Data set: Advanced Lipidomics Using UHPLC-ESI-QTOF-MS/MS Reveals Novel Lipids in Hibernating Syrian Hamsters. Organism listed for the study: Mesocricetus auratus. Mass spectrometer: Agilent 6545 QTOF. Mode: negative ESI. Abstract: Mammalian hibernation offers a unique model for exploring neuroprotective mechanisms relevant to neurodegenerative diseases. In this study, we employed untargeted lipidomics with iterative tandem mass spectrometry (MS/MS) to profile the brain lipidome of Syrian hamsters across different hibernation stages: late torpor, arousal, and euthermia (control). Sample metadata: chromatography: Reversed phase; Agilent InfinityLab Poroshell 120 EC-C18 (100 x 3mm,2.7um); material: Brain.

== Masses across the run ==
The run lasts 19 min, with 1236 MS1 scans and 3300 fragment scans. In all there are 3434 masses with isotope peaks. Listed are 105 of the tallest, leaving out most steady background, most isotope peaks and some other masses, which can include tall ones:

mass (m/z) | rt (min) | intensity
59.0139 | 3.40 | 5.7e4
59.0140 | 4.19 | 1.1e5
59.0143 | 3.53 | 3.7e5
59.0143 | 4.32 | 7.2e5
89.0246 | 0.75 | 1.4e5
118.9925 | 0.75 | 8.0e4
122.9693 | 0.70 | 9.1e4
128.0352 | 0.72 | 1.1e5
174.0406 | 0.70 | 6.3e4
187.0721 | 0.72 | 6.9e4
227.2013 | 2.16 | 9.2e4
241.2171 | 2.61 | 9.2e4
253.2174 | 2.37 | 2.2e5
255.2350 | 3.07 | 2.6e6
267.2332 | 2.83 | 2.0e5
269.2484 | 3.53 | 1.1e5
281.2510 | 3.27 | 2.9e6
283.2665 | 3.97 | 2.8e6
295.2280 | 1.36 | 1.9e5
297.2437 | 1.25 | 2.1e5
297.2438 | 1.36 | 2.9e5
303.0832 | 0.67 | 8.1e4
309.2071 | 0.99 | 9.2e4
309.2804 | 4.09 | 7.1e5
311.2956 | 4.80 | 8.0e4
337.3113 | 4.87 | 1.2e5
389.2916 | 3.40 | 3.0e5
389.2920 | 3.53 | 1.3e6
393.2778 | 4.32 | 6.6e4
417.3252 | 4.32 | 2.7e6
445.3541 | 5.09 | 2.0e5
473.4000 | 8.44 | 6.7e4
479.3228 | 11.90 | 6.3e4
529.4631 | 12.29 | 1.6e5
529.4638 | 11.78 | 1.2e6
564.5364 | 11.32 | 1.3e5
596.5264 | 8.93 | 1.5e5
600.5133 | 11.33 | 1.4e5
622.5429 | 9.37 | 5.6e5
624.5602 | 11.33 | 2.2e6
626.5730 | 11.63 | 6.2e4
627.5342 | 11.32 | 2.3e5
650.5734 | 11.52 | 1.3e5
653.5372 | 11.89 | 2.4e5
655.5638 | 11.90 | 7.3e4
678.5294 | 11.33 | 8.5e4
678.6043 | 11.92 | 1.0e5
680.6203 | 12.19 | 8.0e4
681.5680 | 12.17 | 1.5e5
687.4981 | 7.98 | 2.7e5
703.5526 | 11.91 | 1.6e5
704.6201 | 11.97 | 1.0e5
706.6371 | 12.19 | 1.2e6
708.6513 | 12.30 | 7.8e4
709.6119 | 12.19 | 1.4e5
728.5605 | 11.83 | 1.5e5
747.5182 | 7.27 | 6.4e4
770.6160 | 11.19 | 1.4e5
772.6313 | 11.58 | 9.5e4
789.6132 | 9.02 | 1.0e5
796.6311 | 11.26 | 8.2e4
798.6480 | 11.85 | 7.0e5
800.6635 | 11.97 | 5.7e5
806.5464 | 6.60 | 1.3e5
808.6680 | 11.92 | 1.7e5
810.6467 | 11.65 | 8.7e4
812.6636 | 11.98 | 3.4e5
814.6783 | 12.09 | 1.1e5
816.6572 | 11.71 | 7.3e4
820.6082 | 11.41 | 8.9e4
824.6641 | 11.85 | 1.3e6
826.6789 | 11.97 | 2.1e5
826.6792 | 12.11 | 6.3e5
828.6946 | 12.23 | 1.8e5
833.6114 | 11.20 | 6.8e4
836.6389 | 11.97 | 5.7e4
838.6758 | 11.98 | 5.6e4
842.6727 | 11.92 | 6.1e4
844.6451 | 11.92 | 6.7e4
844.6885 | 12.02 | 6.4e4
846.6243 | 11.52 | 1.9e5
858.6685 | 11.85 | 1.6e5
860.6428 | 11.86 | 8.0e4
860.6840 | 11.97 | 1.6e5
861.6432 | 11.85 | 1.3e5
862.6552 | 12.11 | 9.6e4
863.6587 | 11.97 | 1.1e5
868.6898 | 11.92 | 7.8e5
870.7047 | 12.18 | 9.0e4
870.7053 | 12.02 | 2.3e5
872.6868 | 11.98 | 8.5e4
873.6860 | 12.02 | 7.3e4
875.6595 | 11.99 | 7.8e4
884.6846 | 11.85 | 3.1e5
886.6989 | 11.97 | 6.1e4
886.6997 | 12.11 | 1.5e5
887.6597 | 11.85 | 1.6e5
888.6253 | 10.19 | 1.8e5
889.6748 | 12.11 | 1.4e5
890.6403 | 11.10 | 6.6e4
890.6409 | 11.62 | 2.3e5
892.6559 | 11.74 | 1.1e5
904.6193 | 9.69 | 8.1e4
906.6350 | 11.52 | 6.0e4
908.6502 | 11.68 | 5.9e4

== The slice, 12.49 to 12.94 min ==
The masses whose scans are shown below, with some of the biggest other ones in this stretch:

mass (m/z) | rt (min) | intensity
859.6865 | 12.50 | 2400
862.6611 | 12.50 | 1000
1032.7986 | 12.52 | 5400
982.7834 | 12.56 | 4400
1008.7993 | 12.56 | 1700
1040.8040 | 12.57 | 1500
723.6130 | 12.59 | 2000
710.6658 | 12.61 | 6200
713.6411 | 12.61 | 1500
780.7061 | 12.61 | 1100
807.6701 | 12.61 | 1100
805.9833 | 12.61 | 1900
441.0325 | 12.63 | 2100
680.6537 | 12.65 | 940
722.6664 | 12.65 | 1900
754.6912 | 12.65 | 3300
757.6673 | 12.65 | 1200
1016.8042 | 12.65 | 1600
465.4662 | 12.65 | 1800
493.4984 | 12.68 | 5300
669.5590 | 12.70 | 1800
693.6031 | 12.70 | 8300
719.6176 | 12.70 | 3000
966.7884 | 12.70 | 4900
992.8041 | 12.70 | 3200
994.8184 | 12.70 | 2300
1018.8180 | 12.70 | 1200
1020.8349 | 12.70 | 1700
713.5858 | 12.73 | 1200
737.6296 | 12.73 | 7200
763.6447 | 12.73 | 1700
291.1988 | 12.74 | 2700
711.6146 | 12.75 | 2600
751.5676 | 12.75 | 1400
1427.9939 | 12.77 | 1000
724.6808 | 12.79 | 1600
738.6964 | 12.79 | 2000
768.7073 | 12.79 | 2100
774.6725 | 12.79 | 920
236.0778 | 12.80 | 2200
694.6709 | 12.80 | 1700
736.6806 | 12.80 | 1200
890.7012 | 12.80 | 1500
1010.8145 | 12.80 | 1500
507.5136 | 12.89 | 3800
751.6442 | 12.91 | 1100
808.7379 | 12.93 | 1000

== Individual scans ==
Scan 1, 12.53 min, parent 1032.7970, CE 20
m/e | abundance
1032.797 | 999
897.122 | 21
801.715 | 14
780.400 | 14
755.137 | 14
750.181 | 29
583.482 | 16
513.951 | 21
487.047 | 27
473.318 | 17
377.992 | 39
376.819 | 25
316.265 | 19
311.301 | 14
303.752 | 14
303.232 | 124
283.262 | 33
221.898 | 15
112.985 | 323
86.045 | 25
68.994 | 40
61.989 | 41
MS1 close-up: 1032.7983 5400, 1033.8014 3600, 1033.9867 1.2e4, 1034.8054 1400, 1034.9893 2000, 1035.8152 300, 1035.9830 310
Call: Ion formula probably C61H111NO9P-.

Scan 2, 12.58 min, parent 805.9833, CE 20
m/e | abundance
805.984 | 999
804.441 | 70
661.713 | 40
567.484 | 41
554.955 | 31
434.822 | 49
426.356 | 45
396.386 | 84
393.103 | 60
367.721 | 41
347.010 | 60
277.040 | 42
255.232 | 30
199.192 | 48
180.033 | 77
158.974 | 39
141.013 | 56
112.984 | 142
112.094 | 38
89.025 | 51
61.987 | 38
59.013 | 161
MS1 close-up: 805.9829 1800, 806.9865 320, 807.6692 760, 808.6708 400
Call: Low-mass fragments fit 89.025 C3H5O3-, 59.013 C2H3O2-. Commonly read as 89.025 (lactate), though other structures fit.

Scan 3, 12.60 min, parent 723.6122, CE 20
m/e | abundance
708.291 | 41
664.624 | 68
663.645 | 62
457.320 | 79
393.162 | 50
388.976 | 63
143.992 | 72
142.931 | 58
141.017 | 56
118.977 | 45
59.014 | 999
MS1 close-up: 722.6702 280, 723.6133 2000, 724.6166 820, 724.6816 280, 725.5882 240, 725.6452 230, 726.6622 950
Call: Ion formula probably C44H83O7-. Estimated probability 0.58.

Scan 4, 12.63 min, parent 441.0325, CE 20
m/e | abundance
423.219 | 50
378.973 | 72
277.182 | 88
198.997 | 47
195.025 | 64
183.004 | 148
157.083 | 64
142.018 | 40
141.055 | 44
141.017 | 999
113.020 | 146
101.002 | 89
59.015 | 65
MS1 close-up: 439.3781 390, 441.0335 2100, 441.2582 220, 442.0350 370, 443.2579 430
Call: Probably not a sample metabolite as such: magnesium adduct ion, MgC16H16NO10Cl-. Estimated probability 0.52.

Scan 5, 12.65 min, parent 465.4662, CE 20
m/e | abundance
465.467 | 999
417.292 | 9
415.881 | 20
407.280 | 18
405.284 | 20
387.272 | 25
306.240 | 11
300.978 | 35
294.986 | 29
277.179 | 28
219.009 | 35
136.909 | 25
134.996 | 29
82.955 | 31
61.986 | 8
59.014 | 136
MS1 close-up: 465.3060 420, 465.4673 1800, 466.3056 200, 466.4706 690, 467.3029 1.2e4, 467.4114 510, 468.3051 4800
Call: Ion formula probably C31H61O2-.

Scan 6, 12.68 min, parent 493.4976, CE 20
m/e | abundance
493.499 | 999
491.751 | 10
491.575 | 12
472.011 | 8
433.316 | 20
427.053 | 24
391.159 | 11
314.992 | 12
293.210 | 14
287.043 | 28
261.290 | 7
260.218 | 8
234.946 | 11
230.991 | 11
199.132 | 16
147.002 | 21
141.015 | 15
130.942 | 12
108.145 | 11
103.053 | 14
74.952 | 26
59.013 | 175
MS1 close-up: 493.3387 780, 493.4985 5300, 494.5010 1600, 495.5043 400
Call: Ion formula probably C33H65O2-. Estimated probability 0.81.

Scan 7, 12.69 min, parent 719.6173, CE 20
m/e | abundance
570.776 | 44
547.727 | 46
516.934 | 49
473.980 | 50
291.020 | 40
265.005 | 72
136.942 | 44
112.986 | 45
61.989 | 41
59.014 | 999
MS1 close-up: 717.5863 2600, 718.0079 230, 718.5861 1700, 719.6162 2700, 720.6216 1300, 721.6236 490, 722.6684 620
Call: Ion formula probably C45H83O6-. Estimated probability 0.69.

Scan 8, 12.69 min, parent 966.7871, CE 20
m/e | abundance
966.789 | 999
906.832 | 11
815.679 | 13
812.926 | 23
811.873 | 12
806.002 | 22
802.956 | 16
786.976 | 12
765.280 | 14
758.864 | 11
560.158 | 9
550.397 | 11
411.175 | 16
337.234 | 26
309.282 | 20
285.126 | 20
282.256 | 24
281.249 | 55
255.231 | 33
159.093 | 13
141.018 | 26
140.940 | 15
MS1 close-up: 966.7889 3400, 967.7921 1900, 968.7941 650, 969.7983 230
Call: Ion formula probably C57H109NO8P-.

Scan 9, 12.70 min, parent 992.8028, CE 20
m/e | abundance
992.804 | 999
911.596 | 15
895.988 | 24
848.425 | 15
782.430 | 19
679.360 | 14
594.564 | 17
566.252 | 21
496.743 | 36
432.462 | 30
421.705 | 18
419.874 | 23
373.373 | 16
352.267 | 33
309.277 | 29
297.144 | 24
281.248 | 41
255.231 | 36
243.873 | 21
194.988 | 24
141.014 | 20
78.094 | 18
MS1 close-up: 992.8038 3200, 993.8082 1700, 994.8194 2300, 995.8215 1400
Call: Ion formula probably C59H111NO8P-.

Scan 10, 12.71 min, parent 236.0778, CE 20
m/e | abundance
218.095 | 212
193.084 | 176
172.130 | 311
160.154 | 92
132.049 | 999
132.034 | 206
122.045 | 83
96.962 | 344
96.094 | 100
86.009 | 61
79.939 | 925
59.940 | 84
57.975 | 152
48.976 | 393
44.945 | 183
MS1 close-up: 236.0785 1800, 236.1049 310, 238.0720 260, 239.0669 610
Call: Ranked ion formulas (unconfirmed): C9H18NO2S2-, score 0.45.

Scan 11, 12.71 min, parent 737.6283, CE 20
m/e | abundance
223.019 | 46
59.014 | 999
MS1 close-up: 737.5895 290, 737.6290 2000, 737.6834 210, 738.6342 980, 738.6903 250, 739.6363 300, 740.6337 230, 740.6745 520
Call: Ion formula probably C45H85O7-. Estimated probability 0.87.

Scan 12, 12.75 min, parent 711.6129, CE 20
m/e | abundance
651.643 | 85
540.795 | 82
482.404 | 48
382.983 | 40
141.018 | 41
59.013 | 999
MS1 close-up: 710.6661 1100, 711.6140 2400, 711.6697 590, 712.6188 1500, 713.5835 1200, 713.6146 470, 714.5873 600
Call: Low-mass fragments fit 59.013 C2H3O2-. Ranked ion formulas (unconfirmed): C43H83O7-, score 0.21.

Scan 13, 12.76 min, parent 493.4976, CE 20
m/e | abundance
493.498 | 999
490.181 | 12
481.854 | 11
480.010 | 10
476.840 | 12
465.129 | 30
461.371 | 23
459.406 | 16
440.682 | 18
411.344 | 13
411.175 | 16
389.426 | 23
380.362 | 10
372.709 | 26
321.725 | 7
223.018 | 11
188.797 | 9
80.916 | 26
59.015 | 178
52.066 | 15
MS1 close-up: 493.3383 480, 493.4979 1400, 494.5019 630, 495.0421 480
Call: Ion formula probably C33H65O2-. Estimated probability 0.73.

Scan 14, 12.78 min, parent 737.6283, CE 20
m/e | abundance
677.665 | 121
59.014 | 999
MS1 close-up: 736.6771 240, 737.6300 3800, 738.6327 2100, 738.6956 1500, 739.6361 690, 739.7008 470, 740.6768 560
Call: Composition C45H85O7-; not identified further. Estimated probability 0.92.

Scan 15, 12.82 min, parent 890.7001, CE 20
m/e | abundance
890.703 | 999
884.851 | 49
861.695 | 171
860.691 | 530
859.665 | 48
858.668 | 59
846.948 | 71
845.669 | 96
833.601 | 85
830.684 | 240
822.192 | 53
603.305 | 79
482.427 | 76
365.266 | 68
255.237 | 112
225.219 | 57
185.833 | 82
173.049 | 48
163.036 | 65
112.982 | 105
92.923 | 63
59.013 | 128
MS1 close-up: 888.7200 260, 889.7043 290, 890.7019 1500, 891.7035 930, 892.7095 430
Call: Mass differences fit CH2O to 860.691. Low-mass fragments fit 59.013 C2H3O2-.

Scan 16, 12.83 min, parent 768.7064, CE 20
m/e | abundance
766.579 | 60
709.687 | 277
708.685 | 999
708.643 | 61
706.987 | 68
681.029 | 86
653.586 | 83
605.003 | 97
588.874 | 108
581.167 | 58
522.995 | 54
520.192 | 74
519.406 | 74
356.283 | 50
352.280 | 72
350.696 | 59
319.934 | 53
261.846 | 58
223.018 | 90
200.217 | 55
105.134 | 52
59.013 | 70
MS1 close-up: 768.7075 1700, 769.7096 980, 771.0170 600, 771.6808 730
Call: Mass differences fit C2H4O2 to 708.685. Likely the lipid Cer 45:0;O3 (C45H91NO4, [M+CH3COO]-). Estimated probability 0.75.

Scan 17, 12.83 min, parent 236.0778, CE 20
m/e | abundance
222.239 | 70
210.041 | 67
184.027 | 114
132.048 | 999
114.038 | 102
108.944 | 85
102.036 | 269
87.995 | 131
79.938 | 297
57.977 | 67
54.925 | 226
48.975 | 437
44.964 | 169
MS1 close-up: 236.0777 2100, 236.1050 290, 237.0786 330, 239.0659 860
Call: Ranked ion formulas (unconfirmed): C9H18NO2S2-, score 0.19.

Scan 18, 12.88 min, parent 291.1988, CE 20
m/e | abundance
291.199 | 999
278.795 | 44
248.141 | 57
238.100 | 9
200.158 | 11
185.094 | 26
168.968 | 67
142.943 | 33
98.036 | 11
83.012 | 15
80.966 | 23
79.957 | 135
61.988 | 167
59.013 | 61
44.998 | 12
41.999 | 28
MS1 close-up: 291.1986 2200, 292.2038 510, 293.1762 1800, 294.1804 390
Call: Low-mass fragments fit 59.013 C2H3O2-.

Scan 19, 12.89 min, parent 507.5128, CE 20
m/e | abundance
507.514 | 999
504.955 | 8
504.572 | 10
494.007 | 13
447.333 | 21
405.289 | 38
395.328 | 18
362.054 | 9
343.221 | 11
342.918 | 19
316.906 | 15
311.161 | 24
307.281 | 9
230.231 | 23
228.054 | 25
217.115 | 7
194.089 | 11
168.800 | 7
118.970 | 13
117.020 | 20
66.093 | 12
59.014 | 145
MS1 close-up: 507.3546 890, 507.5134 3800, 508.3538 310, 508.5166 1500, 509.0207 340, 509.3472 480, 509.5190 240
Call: Ion formula probably C34H67O2-.

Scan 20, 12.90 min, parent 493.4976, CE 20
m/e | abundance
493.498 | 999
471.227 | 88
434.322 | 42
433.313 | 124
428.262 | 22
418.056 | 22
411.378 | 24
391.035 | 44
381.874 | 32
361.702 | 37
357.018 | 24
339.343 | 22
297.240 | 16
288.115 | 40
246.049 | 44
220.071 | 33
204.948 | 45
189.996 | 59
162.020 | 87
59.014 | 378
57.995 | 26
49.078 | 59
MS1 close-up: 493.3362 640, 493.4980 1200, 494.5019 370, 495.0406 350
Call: Ion formula probably C33H65O2-.

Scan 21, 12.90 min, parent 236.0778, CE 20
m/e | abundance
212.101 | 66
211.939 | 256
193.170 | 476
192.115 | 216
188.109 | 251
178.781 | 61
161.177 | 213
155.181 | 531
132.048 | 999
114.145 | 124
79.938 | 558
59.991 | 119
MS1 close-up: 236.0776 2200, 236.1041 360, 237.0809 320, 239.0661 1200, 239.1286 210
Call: Unknown.

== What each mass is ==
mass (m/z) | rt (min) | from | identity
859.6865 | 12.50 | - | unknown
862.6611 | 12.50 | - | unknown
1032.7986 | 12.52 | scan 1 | tentatively C61H111NO9P-
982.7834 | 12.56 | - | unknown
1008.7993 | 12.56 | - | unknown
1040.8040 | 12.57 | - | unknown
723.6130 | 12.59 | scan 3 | tentatively C44H83O7-
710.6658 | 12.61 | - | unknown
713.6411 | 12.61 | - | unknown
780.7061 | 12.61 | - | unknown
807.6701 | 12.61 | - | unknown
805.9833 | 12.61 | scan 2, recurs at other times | unknown (perhaps background, or a peak's tail)
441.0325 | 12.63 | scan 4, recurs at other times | probably a magnesium adduct ion (perhaps background, or a peak's tail)
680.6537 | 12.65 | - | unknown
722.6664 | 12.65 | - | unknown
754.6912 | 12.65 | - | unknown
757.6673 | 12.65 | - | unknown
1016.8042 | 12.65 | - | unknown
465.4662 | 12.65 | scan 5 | tentatively C31H61O2-
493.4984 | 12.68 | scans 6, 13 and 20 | tentatively C33H65O2-
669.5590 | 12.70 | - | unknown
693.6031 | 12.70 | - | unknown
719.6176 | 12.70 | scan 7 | tentatively C45H83O6-
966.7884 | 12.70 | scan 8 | tentatively C57H109NO8P-
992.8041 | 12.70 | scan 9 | tentatively C59H111NO8P-
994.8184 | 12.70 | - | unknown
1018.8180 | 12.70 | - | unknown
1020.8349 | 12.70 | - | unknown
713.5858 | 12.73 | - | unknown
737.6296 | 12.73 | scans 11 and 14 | tentatively C45H85O7-
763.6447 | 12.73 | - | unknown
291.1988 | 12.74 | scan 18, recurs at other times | unknown (perhaps background, or a peak's tail)
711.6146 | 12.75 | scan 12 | unknown
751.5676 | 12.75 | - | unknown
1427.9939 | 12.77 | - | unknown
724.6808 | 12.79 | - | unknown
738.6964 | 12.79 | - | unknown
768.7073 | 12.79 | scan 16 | likely Cer 45:0;O3, C45H91NO4 [M+CH3COO]-
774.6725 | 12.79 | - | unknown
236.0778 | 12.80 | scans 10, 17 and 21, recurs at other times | unknown (perhaps background, or a peak's tail)
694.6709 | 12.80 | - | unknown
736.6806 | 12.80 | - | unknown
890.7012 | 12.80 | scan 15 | unknown
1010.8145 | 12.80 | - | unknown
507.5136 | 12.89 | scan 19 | tentatively C34H67O2-
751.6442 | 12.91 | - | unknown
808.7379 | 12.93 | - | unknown